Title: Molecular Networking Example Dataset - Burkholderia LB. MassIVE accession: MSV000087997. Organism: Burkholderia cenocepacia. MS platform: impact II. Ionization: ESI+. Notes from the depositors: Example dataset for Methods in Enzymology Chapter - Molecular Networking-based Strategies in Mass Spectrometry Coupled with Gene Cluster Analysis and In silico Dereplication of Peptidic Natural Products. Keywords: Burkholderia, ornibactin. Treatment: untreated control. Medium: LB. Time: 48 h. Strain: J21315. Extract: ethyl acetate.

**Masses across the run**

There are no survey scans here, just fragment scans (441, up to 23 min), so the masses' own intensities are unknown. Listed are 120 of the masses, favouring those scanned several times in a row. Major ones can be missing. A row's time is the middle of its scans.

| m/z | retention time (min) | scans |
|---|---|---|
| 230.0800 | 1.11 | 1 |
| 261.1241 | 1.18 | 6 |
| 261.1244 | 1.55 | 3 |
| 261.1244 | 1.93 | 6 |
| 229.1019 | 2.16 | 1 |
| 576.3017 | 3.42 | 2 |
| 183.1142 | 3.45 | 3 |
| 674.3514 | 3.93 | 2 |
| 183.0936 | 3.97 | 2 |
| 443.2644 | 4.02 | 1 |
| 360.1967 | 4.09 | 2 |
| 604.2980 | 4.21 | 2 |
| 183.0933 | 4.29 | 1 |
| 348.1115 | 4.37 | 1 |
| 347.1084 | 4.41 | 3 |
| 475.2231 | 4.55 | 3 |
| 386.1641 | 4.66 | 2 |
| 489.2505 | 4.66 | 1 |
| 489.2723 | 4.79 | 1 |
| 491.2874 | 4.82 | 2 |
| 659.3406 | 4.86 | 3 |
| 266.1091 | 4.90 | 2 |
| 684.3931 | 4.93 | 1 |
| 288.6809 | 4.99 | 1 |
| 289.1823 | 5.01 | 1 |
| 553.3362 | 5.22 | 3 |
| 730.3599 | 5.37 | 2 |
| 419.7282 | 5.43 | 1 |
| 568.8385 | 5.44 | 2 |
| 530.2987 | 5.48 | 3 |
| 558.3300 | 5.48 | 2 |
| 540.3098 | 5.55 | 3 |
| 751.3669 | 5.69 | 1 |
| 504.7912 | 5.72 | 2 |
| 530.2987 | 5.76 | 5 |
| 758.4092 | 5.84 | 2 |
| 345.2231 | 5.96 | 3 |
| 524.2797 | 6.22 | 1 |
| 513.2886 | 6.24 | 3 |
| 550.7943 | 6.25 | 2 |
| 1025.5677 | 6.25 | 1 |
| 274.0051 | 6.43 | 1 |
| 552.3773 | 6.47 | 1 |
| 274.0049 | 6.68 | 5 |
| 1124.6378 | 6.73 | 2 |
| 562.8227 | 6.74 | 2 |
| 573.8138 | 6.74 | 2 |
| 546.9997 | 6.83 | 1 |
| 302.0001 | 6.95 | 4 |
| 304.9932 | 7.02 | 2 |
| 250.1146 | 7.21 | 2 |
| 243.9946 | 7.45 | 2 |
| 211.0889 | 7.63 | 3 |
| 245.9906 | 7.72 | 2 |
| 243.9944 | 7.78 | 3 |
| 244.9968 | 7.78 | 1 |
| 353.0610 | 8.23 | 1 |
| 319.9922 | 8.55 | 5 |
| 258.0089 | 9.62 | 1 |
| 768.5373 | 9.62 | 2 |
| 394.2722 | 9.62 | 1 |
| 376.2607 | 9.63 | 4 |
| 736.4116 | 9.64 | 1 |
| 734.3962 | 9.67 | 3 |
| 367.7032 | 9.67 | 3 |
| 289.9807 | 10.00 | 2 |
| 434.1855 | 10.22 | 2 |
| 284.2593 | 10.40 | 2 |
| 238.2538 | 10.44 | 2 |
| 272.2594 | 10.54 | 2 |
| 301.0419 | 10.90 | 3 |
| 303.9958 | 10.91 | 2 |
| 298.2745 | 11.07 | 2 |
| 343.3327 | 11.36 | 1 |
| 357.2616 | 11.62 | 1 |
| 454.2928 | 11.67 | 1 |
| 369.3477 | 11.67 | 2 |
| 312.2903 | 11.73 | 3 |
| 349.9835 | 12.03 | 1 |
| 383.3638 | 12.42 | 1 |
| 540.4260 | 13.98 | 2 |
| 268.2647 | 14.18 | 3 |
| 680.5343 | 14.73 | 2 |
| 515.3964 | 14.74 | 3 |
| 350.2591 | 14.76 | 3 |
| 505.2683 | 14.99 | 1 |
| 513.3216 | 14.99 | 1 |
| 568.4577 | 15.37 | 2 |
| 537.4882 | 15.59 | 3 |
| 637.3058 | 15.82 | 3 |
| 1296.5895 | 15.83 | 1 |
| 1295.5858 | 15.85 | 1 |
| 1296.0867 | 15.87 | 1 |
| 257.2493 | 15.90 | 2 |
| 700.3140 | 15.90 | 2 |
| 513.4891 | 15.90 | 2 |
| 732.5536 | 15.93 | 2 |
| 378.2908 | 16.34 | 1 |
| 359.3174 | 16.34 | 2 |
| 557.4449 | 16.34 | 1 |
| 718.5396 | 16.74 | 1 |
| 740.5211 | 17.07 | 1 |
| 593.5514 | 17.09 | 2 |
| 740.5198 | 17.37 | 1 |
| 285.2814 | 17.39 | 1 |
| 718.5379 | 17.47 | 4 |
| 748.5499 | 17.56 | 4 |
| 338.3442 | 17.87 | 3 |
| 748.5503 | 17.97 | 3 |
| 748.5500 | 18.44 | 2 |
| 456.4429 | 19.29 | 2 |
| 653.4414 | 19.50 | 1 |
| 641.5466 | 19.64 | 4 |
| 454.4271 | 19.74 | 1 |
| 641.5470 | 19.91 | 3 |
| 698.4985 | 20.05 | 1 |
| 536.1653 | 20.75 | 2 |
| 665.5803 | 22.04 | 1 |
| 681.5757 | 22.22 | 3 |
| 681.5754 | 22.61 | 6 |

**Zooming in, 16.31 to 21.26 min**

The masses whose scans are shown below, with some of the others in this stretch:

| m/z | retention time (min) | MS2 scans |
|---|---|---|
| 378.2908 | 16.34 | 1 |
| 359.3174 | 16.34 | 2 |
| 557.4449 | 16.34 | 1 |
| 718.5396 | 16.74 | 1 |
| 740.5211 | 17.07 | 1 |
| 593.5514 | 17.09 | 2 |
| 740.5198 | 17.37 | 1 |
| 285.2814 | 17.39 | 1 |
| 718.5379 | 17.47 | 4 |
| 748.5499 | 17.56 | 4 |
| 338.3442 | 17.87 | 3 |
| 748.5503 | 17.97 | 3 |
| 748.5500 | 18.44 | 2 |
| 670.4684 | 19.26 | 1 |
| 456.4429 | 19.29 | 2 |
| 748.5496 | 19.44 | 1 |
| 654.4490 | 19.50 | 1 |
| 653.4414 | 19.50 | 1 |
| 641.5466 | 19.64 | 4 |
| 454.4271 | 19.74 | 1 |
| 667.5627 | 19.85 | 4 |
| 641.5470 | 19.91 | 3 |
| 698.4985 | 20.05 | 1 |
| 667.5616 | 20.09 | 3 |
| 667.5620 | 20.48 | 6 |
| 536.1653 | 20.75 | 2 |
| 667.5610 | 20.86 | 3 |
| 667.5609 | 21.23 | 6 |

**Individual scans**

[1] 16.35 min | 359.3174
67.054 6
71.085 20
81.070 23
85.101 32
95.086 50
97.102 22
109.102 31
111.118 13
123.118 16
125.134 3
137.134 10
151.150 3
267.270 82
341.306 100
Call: Tentative: MG 18:0 (C21H42O4, [M+H]+). Branching and the place of the chain on the backbone are not determined. Class: monoacylglycerol.
Peaks: 67.054: C5H7+; 71.085: C5H11+; 81.070: C6H9+; 85.101: C6H13+; 95.086: C7H11+; 97.102: C7H13+; 109.102: C8H13+; 111.118: C8H15+; 125.134: C9H17+; 137.134: C10H17+; 267.270: C18H35O+ (C3H8O3 lost); 341.306: C21H41O3+ (H2O lost)

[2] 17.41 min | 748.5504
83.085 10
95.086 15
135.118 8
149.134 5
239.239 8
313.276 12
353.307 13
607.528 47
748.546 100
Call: Best ion formula, uncertain: C40H79NO9P+. Estimated probability 0.52.
Peaks: 83.085: C6H11+; 95.086: C7H11+; 149.134: C11H17+; 607.528: C38H71O5+; 748.546: C40H79NO9P+ (precursor)

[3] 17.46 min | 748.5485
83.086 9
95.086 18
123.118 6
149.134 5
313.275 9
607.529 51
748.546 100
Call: Ion C40H79NO9P+, likely [M+H]+ of C40H78NO9P; structure open. Estimated probability 0.81. Likely class: Glycerophospholipids.
Peaks: 83.086: C6H11+; 95.086: C7H11+; 123.118: C9H15+; 607.529: C38H71O5+; 748.546: C40H79NO9P+ (precursor)

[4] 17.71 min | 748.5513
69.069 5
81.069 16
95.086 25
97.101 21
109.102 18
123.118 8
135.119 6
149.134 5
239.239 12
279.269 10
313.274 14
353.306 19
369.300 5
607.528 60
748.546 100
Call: Best ion formula, uncertain: C40H79NO9P+. Estimated probability 0.52.
Peaks: 69.069: C5H9+; 81.069: C6H9+; 95.086: C7H11+; 97.101: C7H13+; 109.102: C8H13+; 123.118: C9H15+; 239.239: C16H31O+; 279.269: C19H35O+; 313.274: C19H37O3+; 353.306: C22H41O3+; 369.300: C22H41O4+; 607.528: C38H71O5+; 748.546: C40H79NO9P+ (precursor)

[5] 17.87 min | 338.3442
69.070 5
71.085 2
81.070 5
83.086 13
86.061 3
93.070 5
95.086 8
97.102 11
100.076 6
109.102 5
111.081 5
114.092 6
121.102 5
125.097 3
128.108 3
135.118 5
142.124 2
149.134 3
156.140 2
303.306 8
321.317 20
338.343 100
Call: Ion C22H44NO+, likely [M+H]+ of C22H43NO; structure open. Estimated probability 0.81. Likely class: Fatty Acyls. A better scan would help confirm this.
Peaks: 69.070: C5H9+; 71.085: C5H11+; 81.070: C6H9+; 83.086: C6H11+; 86.061: C4H8NO+; 93.070: C7H9+; 95.086: C7H11+; 97.102: C7H13+; 100.076: C5H10NO+; 109.102: C8H13+; 111.081: C7H11O+; 114.092: C6H12NO+; 121.102: C9H13+; 125.097: C8H13O+; 128.108: C7H14NO+; 142.124: C8H16NO+; 303.306: C22H39+ (H2O + NH3 lost); 321.317: C22H41O+ (NH3 lost); 338.343: C22H44NO+ (precursor)

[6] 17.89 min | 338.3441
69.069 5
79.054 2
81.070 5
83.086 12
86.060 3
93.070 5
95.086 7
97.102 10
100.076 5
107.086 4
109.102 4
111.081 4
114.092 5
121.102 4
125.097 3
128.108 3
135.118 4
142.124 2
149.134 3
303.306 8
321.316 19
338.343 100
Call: [M+H]+ of FA 22:1 amide, C22H43NO; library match, given at the level the spectrum supports. Double-bond position and branching are not determined. Compound class: fatty acid amide.
Peaks: 69.069: C5H9+; 79.054: C6H7+; 81.070: C6H9+; 83.086: C6H11+; 86.060: C4H8NO+; 93.070: C7H9+; 95.086: C7H11+; 97.102: C7H13+; 100.076: C5H10NO+; 107.086: C8H11+; 109.102: C8H13+; 111.081: C7H11O+; 114.092: C6H12NO+; 121.102: C9H13+; 125.097: C8H13O+; 128.108: C7H14NO+; 135.118: C10H15+; 303.306: C22H39+ (H2O + NH3 lost); 321.316: C22H41O+ (NH3 lost); 338.343: C22H44NO+ (precursor)

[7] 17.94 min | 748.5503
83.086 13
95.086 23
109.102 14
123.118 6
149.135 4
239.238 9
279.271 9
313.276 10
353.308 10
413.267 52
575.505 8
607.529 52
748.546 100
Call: Best ion formula, uncertain: C40H79NO9P+. Estimated probability 0.52.
Peaks: 83.086: C6H11+; 95.086: C7H11+; 109.102: C8H13+; 239.238: C16H31O+; 279.271: C19H35O+; 413.267: C19H42O7P+; 575.505: C37H67O4+; 607.529: C38H71O5+; 748.546: C40H79NO9P+ (precursor)

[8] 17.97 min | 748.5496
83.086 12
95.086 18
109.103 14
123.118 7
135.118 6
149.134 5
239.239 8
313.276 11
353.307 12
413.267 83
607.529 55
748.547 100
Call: Mass differences fit C2H8NO4P to 607.529. Fragments with one fitting formula: 149.134 C11H17+, 135.118 C10H15+, 123.118 C9H15+, 95.086 C7H11+, 83.086 C6H11+. Formula candidates: C40H79NO9P+ 0.16.

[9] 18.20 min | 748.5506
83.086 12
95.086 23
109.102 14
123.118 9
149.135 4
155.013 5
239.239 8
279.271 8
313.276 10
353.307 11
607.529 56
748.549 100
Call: Best ion formula, uncertain: C40H79NO9P+. Estimated probability 0.52.
Peaks: 83.086: C6H11+; 95.086: C7H11+; 109.102: C8H13+; 123.118: C9H15+; 239.239: C16H31O+; 607.529: C38H71O5+; 748.549: C40H79NO9P+ (precursor)

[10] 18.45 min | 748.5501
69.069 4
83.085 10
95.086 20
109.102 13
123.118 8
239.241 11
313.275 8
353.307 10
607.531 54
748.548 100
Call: Best ion formula, uncertain: C40H79NO9P+. Estimated probability 0.52.
Peaks: 69.069: C5H9+; 83.085: C6H11+; 95.086: C7H11+; 109.102: C8H13+; 123.118: C9H15+; 313.275: C19H37O3+; 607.531: C38H71O5+; 748.548: C40H79NO9P+ (precursor)

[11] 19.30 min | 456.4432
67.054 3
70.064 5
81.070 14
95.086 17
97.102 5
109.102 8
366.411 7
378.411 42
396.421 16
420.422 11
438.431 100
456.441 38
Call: Probably Cer 28:0;O2, C28H57NO3, as [M+H]+. Estimated probability 0.83.
Peaks: 70.064: C4H8N+; 81.070: C6H9+; 95.086: C7H11+; 97.102: C7H13+; 109.102: C8H13+; 366.411: C25H52N+ (C3H6O3 lost); 378.411: C26H52N+ (C2H6O3 lost); 396.421: C26H54NO+ (C2H4O2 lost); 420.422: C28H54NO+ (2 H2O lost); 438.431: C28H56NO2+ (H2O lost); 456.441: C28H58NO3+ (precursor)

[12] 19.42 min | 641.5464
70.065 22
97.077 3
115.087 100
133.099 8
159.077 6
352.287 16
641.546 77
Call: Ion C37H73N2O6+, likely [M+H]+ of C37H72N2O6; structure open. Estimated probability 0.82. Likely class: Carboxylic acids and derivatives.
Peaks: 70.065: C4H8N+; 115.087: C5H11N2O+; 159.077: C6H11N2O3+; 641.546: C37H73N2O6+ (precursor)

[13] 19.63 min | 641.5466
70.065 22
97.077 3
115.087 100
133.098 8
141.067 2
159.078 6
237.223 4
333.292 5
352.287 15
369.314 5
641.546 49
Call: Ion C37H73N2O6+, likely [M+H]+ of C37H72N2O6; structure open. Estimated probability 0.82. Likely class: Carboxylic acids and derivatives.
Peaks: 70.065: C4H8N+; 115.087: C5H11N2O+; 133.098: C5H13N2O2+; 333.292: C21H37N2O+; 369.314: C21H41N2O3+; 641.546: C37H73N2O6+ (precursor)

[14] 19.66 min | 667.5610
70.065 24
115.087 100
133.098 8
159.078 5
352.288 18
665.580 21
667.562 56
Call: Best ion formula, uncertain: C39H75N2O6+. Estimated probability 0.67. Likely class: Carboxylic acids and derivatives.
Peaks: 70.065: C4H8N+; 115.087: C5H11N2O+; 133.098: C5H13N2O2+; 667.562: C39H75N2O6+ (precursor)

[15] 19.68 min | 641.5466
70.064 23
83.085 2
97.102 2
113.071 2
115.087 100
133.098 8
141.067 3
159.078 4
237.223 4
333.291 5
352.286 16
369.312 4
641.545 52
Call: Ion C37H73N2O6+, likely [M+H]+ of C37H72N2O6; structure open. Estimated probability 0.82. Likely class: Carboxylic acids and derivatives.
Peaks: 70.064: C4H8N+; 115.087: C5H11N2O+; 133.098: C5H13N2O2+; 237.223: C16H29O+; 333.291: C21H37N2O+; 352.286: C21H38NO3+; 369.312: C21H41N2O3+; 641.545: C37H73N2O6+ (precursor)

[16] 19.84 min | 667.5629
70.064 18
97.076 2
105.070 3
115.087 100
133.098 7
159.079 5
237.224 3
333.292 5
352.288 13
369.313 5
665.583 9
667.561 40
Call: Ion C39H75N2O6+, likely [M+H]+ of C39H74N2O6; structure open. Estimated probability 0.85. Likely class: Carboxylic acids and derivatives.
Peaks: 70.064: C4H8N+; 115.087: C5H11N2O+; 133.098: C5H13N2O2+; 159.079: C11H11O+; 333.292: C21H37N2O+; 369.313: C21H41N2O3+; 667.561: C39H75N2O6+ (precursor)
Candidates for C39H74N2O6 [M+H]+, with the chance of each: CCCCCCC=CCCCCCCCC(O)CC(=O)OC(CCCCCCCCCCCCC)CC(=O)NC(CCCN)C(=O)O (in silico), p=11%; other, p=89%

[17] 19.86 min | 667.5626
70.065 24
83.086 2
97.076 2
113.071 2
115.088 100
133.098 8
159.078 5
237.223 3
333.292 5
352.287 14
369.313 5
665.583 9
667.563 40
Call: Ion C39H75N2O6+, likely [M+H]+ of C39H74N2O6; structure open. Estimated probability 0.85. Likely class: Carboxylic acids and derivatives.
Peaks: 70.065: C4H8N+; 115.088: C5H11N2O+; 133.098: C5H13N2O2+; 333.292: C21H37N2O+; 369.313: C21H41N2O3+; 667.563: C39H75N2O6+ (precursor)
Candidates for C39H74N2O6 [M+H]+, with the chance of each: CCCCCCC=CCCCCCCCC(O)CC(=O)OC(CCCCCCCCCCCCC)CC(=O)NC(CCCN)C(=O)O (in silico), p=11%; other, p=89%

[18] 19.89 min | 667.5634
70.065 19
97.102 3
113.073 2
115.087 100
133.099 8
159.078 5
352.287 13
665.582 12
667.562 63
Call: Best ion formula, uncertain: C39H75N2O6+. Estimated probability 0.67. Likely class: Carboxylic acids and derivatives.
Peaks: 70.065: C4H8N+; 115.087: C5H11N2O+; 133.099: C5H13N2O2+; 159.078: C6H11N2O3+; 667.562: C39H75N2O6+ (precursor)

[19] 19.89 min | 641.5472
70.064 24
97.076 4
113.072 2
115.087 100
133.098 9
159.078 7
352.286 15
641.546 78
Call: Ion C37H73N2O6+, likely [M+H]+ of C37H72N2O6; structure open. Estimated probability 0.82. Likely class: Carboxylic acids and derivatives.
Peaks: 70.064: C4H8N+; 115.087: C5H11N2O+; 133.098: C5H13N2O2+; 641.546: C37H73N2O6+ (precursor)

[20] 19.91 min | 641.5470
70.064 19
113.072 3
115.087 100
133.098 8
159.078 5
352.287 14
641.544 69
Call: Ion C37H73N2O6+, likely [M+H]+ of C37H72N2O6; structure open. Estimated probability 0.82. Likely class: Carboxylic acids and derivatives.
Peaks: 70.064: C4H8N+; 115.087: C5H11N2O+; 133.098: C5H13N2O2+; 641.544: C37H73N2O6+ (precursor)

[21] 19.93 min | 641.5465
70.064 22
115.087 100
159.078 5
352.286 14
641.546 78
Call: Ion C37H73N2O6+, likely [M+H]+ of C37H72N2O6; structure open. Estimated probability 0.82. Likely class: Carboxylic acids and derivatives.
Peaks: 70.064: C4H8N+; 115.087: C5H11N2O+; 641.546: C37H73N2O6+ (precursor)

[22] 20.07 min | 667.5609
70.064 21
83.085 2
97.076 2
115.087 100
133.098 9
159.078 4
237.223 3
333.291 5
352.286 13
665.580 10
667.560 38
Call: Best ion formula, uncertain: C39H75N2O6+. Estimated probability 0.67. Likely class: Carboxylic acids and derivatives.
Peaks: 70.064: C4H8N+; 115.087: C5H11N2O+; 133.098: C5H13N2O2+; 333.291: C21H37N2O+; 667.560: C39H75N2O6+ (precursor)

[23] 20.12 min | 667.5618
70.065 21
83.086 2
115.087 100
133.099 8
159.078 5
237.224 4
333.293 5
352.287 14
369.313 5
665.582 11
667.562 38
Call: Best ion formula, uncertain: C39H75N2O6+. Estimated probability 0.67. Likely class: Carboxylic acids and derivatives.
Peaks: 70.065: C4H8N+; 115.087: C5H11N2O+; 333.293: C21H37N2O+; 369.313: C21H41N2O3+; 667.562: C39H75N2O6+ (precursor)

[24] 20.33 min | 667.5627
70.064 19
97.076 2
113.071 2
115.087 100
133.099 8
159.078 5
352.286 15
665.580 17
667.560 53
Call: Best ion formula, uncertain: C39H75N2O6+. Estimated probability 0.67. Likely class: Carboxylic acids and derivatives.
Peaks: 70.064: C4H8N+; 115.087: C5H11N2O+; 133.099: C5H13N2O2+; 667.560: C39H75N2O6+ (precursor)

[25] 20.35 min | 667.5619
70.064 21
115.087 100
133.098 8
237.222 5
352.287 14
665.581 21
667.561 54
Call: Best ion formula, uncertain: C39H75N2O6+. Estimated probability 0.67. Likely class: Carboxylic acids and derivatives.
Peaks: 70.064: C4H8N+; 115.087: C5H11N2O+; 133.098: C5H13N2O2+; 237.222: C16H29O+; 667.561: C39H75N2O6+ (precursor)

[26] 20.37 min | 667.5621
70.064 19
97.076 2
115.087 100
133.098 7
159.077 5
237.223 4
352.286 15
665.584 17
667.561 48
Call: Best ion formula, uncertain: C39H75N2O6+. Estimated probability 0.67. Likely class: Carboxylic acids and derivatives.
Peaks: 70.064: C4H8N+; 115.087: C5H11N2O+; 133.098: C5H13N2O2+; 159.077: C6H11N2O3+; 667.561: C39H75N2O6+ (precursor)

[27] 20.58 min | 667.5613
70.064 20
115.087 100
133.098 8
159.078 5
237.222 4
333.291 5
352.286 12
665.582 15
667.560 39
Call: Best ion formula, uncertain: C39H75N2O6+. Estimated probability 0.67. Likely class: Carboxylic acids and derivatives.
Peaks: 70.064: C4H8N+; 115.087: C5H11N2O+; 133.098: C5H13N2O2+; 159.078: C6H11N2O3+; 237.222: C16H29O+; 333.291: C21H37N2O+; 667.560: C39H75N2O6+ (precursor)

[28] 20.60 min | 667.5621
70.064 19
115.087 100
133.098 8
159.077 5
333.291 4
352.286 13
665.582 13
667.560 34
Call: Best ion formula, uncertain: C39H75N2O6+. Estimated probability 0.67. Likely class: Carboxylic acids and derivatives.
Peaks: 70.064: C4H8N+; 115.087: C5H11N2O+; 133.098: C5H13N2O2+; 159.077: C6H11N2O3+; 352.286: C21H38NO3+; 667.560: C39H75N2O6+ (precursor)

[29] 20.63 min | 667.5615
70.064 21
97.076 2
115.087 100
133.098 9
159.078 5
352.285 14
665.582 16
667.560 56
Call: Best ion formula, uncertain: C39H75N2O6+. Estimated probability 0.67. Likely class: Carboxylic acids and derivatives.
Peaks: 70.064: C4H8N+; 115.087: C5H11N2O+; 133.098: C5H13N2O2+; 159.078: C6H11N2O3+; 352.285: C21H38NO3+; 667.560: C39H75N2O6+ (precursor)

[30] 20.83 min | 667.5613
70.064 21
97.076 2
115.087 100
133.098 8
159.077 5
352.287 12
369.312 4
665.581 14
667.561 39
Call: Best ion formula, uncertain: C39H75N2O6+. Estimated probability 0.67. Likely class: Carboxylic acids and derivatives.
Peaks: 70.064: C4H8N+; 115.087: C5H11N2O+; 133.098: C5H13N2O2+; 159.077: C6H11N2O3+; 369.312: C21H41N2O3+; 667.561: C39H75N2O6+ (precursor)

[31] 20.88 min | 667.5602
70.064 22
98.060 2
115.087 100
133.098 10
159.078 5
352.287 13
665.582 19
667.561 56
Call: Best ion formula, uncertain: C39H75N2O6+. Estimated probability 0.67. Likely class: Carboxylic acids and derivatives.
Peaks: 70.064: C4H8N+; 115.087: C5H11N2O+; 133.098: C5H13N2O2+; 159.078: C6H11N2O3+; 667.561: C39H75N2O6+ (precursor)

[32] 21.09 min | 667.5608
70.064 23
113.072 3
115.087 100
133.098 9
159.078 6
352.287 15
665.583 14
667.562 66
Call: Best ion formula, uncertain: C39H75N2O6+. Estimated probability 0.67. Likely class: Carboxylic acids and derivatives.
Peaks: 70.064: C4H8N+; 115.087: C5H11N2O+; 133.098: C5H13N2O2+; 159.078: C6H11N2O3+; 667.562: C39H75N2O6+ (precursor)

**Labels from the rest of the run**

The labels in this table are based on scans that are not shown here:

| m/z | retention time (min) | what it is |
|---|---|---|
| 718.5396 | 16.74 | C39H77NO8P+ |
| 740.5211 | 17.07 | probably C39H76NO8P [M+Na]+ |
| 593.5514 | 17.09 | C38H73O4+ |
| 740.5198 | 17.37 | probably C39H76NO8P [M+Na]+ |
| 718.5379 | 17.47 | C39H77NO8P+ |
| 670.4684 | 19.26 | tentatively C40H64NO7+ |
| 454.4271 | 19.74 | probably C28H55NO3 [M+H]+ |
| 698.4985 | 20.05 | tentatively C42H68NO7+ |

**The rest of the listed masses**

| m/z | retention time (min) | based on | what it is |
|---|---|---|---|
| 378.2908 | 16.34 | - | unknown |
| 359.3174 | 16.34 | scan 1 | tentatively MG 18:0 or an isomer, C21H42O4 [M+H]+ |
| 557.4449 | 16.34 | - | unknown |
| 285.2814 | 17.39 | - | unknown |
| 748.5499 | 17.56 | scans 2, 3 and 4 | probably C40H78NO9P [M+H]+ |
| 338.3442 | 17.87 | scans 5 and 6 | putatively FA 22:1 amide, C22H43NO [M+H]+, usually a lab contaminant |
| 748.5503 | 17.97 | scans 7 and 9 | tentatively C40H79NO9P+ |
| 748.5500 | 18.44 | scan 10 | tentatively C40H79NO9P+ |
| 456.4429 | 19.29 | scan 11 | likely Cer 28:0;O2, C28H57NO3 [M+H]+ |
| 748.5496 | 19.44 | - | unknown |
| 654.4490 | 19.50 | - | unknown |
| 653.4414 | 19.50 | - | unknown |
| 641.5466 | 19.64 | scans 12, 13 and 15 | probably C37H72N2O6 [M+H]+ |
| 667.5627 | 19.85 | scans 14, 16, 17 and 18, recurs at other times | probably C39H74N2O6 [M+H]+ (perhaps background, or a peak's tail) |
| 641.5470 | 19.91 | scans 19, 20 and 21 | probably C37H72N2O6 [M+H]+ |
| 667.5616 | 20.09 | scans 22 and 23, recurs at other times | tentatively C39H75N2O6+ (perhaps background, or a peak's tail) |
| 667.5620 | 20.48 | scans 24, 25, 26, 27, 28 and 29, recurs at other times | tentatively C39H75N2O6+ (perhaps background, or a peak's tail) |
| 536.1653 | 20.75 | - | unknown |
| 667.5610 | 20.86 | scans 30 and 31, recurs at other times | tentatively C39H75N2O6+ (perhaps background, or a peak's tail) |
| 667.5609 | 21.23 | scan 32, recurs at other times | tentatively C39H75N2O6+ (perhaps background, or a peak's tail) |